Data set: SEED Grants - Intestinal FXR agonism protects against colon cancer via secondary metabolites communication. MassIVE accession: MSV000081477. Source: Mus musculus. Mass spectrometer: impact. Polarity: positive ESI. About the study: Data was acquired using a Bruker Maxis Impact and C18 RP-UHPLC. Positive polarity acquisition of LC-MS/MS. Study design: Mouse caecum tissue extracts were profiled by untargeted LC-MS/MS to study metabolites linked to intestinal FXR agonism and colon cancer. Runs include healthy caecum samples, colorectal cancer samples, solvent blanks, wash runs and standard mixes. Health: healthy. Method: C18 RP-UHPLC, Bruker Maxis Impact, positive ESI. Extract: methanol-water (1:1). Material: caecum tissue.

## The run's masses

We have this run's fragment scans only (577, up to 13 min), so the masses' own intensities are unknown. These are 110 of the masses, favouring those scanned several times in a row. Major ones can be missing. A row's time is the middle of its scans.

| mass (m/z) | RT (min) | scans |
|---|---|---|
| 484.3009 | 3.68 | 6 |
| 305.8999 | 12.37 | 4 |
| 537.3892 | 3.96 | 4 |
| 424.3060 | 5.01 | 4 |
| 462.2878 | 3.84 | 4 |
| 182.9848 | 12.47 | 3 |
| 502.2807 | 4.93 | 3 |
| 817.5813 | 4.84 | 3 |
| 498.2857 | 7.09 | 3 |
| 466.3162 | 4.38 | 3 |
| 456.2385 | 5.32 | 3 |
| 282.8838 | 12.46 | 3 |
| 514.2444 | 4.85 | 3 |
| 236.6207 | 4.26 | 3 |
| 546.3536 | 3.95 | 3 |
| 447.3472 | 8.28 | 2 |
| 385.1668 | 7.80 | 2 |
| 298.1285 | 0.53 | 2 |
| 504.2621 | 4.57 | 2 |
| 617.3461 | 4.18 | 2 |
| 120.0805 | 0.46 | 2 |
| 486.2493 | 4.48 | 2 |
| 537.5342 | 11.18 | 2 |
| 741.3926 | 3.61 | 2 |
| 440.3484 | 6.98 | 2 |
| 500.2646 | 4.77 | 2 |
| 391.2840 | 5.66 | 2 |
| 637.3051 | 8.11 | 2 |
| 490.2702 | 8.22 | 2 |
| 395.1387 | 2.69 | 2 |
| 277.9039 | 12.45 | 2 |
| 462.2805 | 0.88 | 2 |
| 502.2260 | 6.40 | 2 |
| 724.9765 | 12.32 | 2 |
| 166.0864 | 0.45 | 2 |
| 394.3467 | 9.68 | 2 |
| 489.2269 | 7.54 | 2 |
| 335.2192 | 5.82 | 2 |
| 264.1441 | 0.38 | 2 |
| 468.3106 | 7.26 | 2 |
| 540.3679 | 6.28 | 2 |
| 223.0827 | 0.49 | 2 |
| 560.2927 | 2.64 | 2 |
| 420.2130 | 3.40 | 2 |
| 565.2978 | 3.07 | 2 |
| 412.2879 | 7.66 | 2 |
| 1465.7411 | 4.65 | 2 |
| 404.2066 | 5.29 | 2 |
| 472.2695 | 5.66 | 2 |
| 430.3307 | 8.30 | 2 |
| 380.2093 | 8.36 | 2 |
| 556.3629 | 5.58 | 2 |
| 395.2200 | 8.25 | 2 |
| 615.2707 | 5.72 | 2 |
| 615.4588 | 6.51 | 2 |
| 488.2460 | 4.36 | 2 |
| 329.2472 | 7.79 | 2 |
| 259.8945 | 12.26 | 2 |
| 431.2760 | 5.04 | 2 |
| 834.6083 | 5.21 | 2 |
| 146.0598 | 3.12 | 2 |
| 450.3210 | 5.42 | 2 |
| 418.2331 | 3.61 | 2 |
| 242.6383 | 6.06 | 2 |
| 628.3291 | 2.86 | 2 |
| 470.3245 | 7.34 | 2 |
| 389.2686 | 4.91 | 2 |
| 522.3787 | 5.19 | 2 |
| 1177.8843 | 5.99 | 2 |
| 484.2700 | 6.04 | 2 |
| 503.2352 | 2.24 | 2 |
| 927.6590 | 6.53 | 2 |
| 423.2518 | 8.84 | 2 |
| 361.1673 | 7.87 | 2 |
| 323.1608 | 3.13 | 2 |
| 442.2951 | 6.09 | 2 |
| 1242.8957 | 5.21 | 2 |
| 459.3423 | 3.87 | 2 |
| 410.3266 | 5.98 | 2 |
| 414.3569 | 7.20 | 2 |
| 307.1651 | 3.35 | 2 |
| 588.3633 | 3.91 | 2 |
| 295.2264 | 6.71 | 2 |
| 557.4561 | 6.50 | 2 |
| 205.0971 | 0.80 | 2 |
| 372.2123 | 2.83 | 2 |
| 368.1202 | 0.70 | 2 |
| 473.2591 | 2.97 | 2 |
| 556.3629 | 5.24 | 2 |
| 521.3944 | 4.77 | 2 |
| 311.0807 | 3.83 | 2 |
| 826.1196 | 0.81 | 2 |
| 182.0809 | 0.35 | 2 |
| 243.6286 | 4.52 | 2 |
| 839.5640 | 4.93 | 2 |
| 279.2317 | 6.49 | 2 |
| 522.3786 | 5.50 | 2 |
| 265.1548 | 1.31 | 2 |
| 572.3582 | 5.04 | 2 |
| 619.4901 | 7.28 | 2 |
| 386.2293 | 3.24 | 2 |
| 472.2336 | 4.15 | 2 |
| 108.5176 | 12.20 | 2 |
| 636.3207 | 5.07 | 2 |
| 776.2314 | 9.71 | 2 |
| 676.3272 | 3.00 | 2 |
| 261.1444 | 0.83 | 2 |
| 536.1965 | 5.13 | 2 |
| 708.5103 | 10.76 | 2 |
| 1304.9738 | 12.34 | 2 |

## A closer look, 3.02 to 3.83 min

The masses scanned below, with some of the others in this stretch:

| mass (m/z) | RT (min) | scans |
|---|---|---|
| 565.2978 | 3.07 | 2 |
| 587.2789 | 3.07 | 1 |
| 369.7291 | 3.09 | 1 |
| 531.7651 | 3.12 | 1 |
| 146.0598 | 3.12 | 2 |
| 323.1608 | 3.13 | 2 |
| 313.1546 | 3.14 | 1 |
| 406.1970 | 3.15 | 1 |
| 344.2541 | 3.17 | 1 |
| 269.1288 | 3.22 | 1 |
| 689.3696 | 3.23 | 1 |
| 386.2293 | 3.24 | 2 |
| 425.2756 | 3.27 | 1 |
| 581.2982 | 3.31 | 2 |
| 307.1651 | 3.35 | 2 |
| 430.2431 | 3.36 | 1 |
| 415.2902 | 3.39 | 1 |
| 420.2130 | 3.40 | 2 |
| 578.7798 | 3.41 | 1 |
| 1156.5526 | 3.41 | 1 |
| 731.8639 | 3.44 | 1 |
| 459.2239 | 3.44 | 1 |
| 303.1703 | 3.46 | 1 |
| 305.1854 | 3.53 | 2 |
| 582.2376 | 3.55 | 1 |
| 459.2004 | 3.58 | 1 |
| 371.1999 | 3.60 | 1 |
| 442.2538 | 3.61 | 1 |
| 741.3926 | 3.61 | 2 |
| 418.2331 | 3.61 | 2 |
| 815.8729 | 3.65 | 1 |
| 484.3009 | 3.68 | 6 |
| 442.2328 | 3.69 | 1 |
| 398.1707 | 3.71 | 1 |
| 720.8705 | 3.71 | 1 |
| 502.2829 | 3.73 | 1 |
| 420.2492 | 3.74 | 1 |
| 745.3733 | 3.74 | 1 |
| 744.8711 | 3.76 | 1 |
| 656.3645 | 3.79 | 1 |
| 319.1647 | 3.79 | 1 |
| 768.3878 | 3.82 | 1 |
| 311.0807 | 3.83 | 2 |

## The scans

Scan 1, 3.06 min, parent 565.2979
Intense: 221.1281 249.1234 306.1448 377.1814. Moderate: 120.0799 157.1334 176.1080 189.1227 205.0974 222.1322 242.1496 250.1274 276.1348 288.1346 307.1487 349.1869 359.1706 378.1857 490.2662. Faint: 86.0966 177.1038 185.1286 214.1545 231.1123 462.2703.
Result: Likely formula C26H40N6O8 ([M+H]+, ion C26H41N6O8+). Confidence 0.99. Likely class: Polypeptides.
Assigned peaks:
  490.2662 C24H36N5O6+ (C2H5NO2 lost)
  462.2703 C23H36N5O5+ (C3H5NO3 lost)
  377.1814 C18H25N4O5+ (C8H16N2O3 lost)
  349.1869 C17H25N4O4+
  306.1448 C15H20N3O4+
  288.1346 C15H18N3O3+
  249.1234 C13H17N2O3+
  242.1496 C11H20N3O3+
  221.1281 C12H17N2O2+
  205.0974 C11H13N2O2+
  189.1227 C8H17N2O3+
  157.1334 C8H17N2O+
  120.0799 C8H10N+
  86.0966 C5H12N+

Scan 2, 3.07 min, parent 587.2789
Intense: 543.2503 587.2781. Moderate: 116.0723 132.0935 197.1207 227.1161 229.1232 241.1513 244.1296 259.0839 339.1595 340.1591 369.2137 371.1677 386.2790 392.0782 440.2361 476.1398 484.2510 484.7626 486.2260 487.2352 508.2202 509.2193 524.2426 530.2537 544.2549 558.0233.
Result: Elutes with scan 1, and together they fit one molecule, C26H40N6O8, as [M+H]+ there and [M+Na]+ here. The ion is then C26H40N6NaO8+.

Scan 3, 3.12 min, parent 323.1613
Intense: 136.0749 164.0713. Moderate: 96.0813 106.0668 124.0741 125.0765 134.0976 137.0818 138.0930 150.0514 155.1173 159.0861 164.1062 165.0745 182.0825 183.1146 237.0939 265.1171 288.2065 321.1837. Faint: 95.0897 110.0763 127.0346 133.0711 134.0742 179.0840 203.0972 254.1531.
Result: Tentative composition C16H23N2O5+. A better scan would help confirm this. Confidence 0.85.
Assigned peaks:
  265.1171 C13H17N2O4+ (C3H6O lost)
  164.1062 C10H14NO+ (C6H9NO4 lost)
  164.0713 C9H10NO2+ (C7H13NO3 lost)
  155.1173 C8H15N2O+ (C8H8O4 lost)
  136.0749 C8H10NO+ (C8H13NO4 lost)
  96.0813 C6H10N+

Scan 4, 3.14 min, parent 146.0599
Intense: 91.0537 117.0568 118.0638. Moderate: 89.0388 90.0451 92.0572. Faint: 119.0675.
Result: Composition C9H8NO+; not identified further. Confidence 1.00.
Assigned peaks:
  117.0568 C8H7N+•
  91.0537 C7H7+ (C2HNO lost)
  89.0388 C7H5+ (C2H3NO lost)

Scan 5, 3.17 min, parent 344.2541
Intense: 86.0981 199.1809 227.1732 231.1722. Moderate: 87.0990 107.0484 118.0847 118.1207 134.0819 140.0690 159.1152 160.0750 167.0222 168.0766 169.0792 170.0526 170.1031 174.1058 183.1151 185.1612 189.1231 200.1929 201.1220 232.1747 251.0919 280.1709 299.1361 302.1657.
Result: Tentative composition C17H34N3O4+.

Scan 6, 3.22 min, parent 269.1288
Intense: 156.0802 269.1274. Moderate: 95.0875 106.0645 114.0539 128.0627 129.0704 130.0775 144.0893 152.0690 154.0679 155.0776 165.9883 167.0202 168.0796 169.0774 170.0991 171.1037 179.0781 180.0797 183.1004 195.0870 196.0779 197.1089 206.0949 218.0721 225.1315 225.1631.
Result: Likely formula C16H16N2O2 ([M+H]+, ion C16H17N2O2+). A better scan would help confirm this. Confidence 0.73.
Assigned peaks:
  269.1274 C16H17N2O2+ precursor
  180.0797 C13H10N+ (C3H7NO2 lost)
  171.1037 C12H13N+•
  168.0796 C12H10N+ (C4H7NO2 lost)
  156.0802 C11H10N+ (C5H7NO2 lost)
  129.0704 C10H9+ (C6H8N2O2 lost)
  114.0539 C5H8NO2+ (C11H9N lost)
  106.0645 C7H8N+ (C9H9NO2 lost)
Possible structures for C16H16N2O2 [M+H]+ (probability):
  0.07 Lysergic acid, CN1CC(C(=O)O)C=C2c3cccc4[nH]cc(c34)CC21
  0.05 CN1CC2CC3(OC2=O)c2cccc4[nH]cc(c24)CC13
  0.03 CC12CCC(=O)N1C(C=O)Cc1c2[nH]c2ccccc12
  0.85 something else

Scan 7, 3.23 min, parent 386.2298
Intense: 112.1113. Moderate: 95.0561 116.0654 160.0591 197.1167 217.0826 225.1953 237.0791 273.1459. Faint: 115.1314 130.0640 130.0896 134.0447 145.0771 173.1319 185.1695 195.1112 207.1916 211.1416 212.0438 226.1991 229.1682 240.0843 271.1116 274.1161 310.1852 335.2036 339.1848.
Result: Tentative composition C18H32N3O6+. A better scan would help confirm this. Confidence 0.53.
Assigned peaks:
  273.1459 C15H19N3O2+•
  225.1953 C13H25N2O+ (C5H7NO5 lost)
  217.0826 C8H13N2O5+ (C10H19NO lost)
  197.1167 C11H17O3+ (C7H15N3O3 lost)
  173.1319 C13H17+
  130.0640 C9H8N+
  112.1113 C7H14N+

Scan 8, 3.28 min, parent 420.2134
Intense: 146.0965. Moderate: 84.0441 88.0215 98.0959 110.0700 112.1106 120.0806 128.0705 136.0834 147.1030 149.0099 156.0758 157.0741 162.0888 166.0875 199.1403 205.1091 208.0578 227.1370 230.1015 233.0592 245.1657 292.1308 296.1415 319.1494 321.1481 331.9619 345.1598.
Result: Fragments with one fitting formula: 146.0965 C10H12N+, 128.0705 C6H10NO2+, 120.0806 C8H10N+, 98.0959 C6H12N+, 84.0441 C4H6NO+. No confident formula. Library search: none.

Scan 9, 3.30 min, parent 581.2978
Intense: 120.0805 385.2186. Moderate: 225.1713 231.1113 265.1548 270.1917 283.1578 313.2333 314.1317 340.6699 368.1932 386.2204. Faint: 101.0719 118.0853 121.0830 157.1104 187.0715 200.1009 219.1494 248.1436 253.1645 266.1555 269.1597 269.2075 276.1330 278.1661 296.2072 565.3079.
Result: Fragments with one fitting formula: 120.0805 C8H10N+. Often a marker: 120.0805 (phenylalanine immonium); isomers are possible. No confident formula. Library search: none.

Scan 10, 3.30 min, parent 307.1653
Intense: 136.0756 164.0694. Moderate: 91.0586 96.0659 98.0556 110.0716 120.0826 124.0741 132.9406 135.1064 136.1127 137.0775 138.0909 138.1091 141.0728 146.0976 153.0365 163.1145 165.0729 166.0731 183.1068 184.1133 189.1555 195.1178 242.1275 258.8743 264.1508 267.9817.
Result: Tentative composition C16H23N2O4+. Confidence 0.66.
Assigned peaks:
  138.0909 C8H12NO+ (C8H11NO3 lost)
  136.1127 C9H14N+ (C7H9NO4 lost)
  136.0756 C8H10NO+ (C8H13NO3 lost)

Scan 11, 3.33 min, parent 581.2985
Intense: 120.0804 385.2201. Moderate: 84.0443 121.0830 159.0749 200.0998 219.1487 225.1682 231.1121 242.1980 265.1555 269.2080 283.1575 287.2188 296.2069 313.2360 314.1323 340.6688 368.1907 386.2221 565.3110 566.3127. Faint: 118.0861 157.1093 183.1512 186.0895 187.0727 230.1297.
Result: Fragments with one fitting formula: 120.0804 C8H10N+, 84.0443 C4H6NO+. Often a marker: 120.0804 (phenylalanine immonium); isomers are possible. No confident formula. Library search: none.

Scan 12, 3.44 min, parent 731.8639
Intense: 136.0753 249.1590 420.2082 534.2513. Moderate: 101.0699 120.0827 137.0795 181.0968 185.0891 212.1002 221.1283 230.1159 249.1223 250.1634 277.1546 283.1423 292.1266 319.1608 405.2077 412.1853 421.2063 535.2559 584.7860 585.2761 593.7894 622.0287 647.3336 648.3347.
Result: Fragments with one fitting formula: 136.0753 C8H10NO+. Often a marker: 136.0753 (tyrosine immonium); isomers are possible. No confident formula. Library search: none.

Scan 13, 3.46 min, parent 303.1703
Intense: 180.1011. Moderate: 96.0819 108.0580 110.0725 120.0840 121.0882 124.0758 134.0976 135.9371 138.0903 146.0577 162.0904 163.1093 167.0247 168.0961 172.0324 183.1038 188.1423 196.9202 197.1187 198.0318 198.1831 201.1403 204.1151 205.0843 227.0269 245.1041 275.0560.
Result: Likely formula C17H22N2O3 ([M+H]+, ion C17H23N2O3+). Confidence 0.84.
Assigned peaks:
  188.1423 C13H18N+ (C4H5NO3 lost)
  180.1011 C10H14NO2+ (C7H9NO lost)
  162.0904 C10H12NO+ (C7H11NO2 lost)
  138.0903 C8H12NO+ (C9H11NO2 lost)
  124.0758 C7H10NO+ (C10H13NO2 lost)

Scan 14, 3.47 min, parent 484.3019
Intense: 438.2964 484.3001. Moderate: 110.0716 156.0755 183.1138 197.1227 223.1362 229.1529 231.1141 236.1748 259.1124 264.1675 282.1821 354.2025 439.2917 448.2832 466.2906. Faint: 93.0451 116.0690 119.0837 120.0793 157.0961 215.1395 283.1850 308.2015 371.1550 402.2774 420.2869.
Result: Losses from the precursor: H2O to 466.2906, CH2O2 to 438.2964, CH2O2 + H2O to 420.2869. Fragments with one fitting formula: 110.0716 C5H8N3+, 93.0451 C5H5N2+. Often a marker: 110.0716 (histidine immonium); isomers are possible. No confident formula. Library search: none.

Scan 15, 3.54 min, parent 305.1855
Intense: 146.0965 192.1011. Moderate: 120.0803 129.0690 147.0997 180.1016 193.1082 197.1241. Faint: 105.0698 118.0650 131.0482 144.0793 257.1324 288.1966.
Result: Likely formula C17H24N2O3 ([M+H]+, ion C17H25N2O3+). Confidence 0.91. Likely class: Carboxylic acids and derivatives.
Assigned peaks:
  192.1011 C11H14NO2+ (C6H11NO lost)
  180.1016 C10H14NO2+ (C7H11NO lost)
  146.0965 C10H12N+ (C7H13NO3 lost)
  131.0482 C9H7O+ (C8H18N2O2 lost)
  129.0690 C10H9+ (C7H16N2O3 lost)
  120.0803 C8H10N+ (C9H15NO3 lost)
Possible structures for C17H24N2O3 [M+H]+ (probability):
  0.18 CC(NC(Cc1ccccc1)C(=O)O)C(=O)NC1CCCC1 (in silico)
  0.82 something else

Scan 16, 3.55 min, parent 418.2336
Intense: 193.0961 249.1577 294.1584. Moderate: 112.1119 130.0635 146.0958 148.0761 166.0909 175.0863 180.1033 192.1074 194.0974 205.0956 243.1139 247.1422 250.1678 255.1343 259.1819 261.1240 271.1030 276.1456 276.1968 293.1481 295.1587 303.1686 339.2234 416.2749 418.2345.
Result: Fragments with one fitting formula: 146.0958 C10H12N+, 112.1119 C7H14N+. No confident formula. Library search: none.

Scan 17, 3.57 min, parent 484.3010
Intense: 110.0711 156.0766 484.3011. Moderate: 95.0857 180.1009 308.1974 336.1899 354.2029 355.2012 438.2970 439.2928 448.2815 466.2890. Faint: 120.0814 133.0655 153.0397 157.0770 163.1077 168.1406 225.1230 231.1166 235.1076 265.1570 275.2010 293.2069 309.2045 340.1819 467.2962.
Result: Tentative composition C24H42N3O7+. Confidence 0.53.
Assigned peaks:
  484.3011 C24H42N3O7+ precursor
  466.2890 C24H40N3O6+ (H2O lost)
  448.2815 C24H38N3O5+ (2 H2O lost)
  438.2970 C23H40N3O5+ (CH2O2 lost)
  355.2012 C21H27N2O3+
  354.2029 C17H28N3O5+ (C7H14O2 lost)
  293.2069 C13H29N2O5+ (C11H13NO2 lost)
  275.2010 C18H27O2+
  235.1076 C12H15N2O3+
  231.1166 C18H15+
  225.1230 C11H17N2O3+
  180.1009 C10H14NO2+
  163.1077 C6H15N2O3+
  156.0766 C6H10N3O2+
  153.0397 C4H9O6+
  133.0655 C9H9O+
  120.0814 C8H10N+
  110.0711 C5H8N3+
  95.0857 C7H11+

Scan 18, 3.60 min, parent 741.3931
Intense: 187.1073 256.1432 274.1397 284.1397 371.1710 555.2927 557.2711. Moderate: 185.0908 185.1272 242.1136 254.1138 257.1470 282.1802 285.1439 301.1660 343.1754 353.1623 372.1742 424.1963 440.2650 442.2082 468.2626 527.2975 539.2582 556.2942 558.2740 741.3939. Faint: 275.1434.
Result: Likely formula C36H52N8O9 ([M+H]+, ion C36H53N8O9+). Confidence 0.96.
Assigned peaks:
  741.3939 C36H53N8O9+ precursor
  557.2711 C27H37N6O7+ (C9H16N2O2 lost)
  527.2975 C27H39N6O5+
  442.2082 C22H28N5O5+
  301.1660 C16H21N4O2+
  284.1397 C16H18N3O2+
  282.1802 C14H24N3O3+
  256.1432 C15H18N3O+
  187.1073 C8H15N2O3+
Possible structures for C36H52N8O9 [M+H]+ (probability):
  0.12 CCC(C)C(NC(=O)C(C)N)C(=O)N1CCCC1C(=O)NC(Cc1c[nH]c2ccccc12)C(=O)NC(CO)C(=O)N1CCCC1C(=O)NC(C)C(=O)O (in silico)
  0.88 something else

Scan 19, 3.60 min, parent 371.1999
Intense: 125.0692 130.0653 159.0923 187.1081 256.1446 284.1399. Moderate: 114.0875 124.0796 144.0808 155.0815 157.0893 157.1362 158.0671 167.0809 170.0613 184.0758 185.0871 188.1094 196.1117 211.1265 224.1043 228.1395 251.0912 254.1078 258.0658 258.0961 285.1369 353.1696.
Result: Fragments with one fitting formula: 167.0809 C8H11N2O2+, 155.0815 C7H11N2O2+, 144.0808 C10H10N+, 130.0653 C9H8N+. Often a marker: 130.0653 (indole methylene); isomers are possible. No confident formula. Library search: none.

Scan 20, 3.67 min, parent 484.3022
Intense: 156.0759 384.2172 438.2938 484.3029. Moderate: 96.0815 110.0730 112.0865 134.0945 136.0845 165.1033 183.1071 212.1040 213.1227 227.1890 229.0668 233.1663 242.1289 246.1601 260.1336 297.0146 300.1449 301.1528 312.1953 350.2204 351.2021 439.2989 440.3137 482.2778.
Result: Fragments with one fitting formula: 112.0865 C5H10N3+. No confident formula. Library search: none.

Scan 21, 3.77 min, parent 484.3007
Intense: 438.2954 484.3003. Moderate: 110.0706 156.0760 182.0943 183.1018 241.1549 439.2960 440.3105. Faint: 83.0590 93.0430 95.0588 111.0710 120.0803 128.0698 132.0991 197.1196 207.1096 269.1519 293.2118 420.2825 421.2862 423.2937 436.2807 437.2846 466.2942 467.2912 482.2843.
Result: Losses from the precursor: CO2 to 440.3105, CH2O2 to 438.2954. Fragments with one fitting formula: 156.0760 C6H10N3O2+, 110.0706 C5H8N3+. Often a marker: 110.0706 (histidine immonium); isomers are possible. No confident formula. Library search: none.

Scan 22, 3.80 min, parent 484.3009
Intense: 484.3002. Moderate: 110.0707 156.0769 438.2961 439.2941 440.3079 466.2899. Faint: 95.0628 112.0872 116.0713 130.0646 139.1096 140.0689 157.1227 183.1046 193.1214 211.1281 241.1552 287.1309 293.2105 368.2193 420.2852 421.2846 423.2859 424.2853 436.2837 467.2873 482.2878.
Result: Losses from the precursor: H2O to 466.2899, CH2O2 to 438.2961, CH2O2 + H2O to 420.2852. Candidate ion formulas, none certain: C24H42N3O7+ 0.77. The first would be C24H41N3O7 as [M+H]+. Under C24H42N3O7+: fragment formulas: 466.2899 C24H40N3O6+, 438.2961 C23H40N3O5+, 423.2859 C23H39N2O5+, 420.2852 C23H38N3O4+, 293.2105 C18H29O3+, 241.1552 C12H21N2O3+, 211.1281 C7H19N2O5+, 193.1214 C12H17O2+, 157.1227 C9H17O2+, 156.0769 C6H10N3O2+, 116.0713 C5H10NO2+, 112.0872 C5H10N3+, 110.0707 C5H8N3+. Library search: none.

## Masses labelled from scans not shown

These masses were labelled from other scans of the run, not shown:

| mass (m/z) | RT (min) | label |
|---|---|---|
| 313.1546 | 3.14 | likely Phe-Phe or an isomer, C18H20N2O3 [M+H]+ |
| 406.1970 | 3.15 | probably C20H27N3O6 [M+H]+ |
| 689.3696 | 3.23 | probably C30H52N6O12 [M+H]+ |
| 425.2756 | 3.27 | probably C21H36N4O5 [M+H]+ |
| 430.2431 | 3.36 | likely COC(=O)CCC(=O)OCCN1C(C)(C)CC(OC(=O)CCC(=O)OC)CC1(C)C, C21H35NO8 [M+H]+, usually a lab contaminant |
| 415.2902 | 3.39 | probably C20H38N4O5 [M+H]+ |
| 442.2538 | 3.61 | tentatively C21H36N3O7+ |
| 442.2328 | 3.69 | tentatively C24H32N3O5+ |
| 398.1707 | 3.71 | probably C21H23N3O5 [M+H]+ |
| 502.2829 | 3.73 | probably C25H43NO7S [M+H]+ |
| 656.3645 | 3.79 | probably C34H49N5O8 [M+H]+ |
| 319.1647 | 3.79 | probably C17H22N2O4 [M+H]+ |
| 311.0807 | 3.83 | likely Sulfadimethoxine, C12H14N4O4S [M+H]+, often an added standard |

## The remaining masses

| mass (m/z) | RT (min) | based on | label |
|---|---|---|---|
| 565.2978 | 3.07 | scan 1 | probably C26H40N6O8 [M+H]+ |
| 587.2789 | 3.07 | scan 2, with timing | probably [M+Na]+ of the molecule that gives 565.2978 (C26H40N6O8) |
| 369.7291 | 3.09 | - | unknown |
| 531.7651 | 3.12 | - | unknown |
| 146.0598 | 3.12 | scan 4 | C9H8NO+ |
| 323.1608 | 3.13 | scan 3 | tentatively C16H23N2O5+ |
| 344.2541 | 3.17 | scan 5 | tentatively C17H34N3O4+ |
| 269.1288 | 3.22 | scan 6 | probably C16H16N2O2 [M+H]+ |
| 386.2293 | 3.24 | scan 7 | tentatively C18H32N3O6+ |
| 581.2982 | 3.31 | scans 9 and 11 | unknown |
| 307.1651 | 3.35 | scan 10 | tentatively C16H23N2O4+ |
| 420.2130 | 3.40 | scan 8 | unknown |
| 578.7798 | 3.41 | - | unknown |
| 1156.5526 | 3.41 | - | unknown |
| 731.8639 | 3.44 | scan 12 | unknown |
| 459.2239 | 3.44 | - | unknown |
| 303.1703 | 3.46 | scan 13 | probably C17H22N2O3 [M+H]+ |
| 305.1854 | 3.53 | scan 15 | probably C17H24N2O3 [M+H]+ |
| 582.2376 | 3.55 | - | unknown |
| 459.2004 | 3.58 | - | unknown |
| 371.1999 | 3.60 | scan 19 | unknown |
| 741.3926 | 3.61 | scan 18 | probably C36H52N8O9 [M+H]+ |
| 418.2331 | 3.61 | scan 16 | unknown |
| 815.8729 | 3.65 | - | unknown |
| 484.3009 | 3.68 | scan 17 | tentatively C24H42N3O7+ |
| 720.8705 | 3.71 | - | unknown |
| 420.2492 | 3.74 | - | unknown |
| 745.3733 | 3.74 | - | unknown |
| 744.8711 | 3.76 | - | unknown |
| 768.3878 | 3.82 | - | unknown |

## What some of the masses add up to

- At 3.07 min, 2 masses probably come from one molecule, C26H40N6O8: 565.2978 [M+H]+ and 587.2789 [M+Na]+.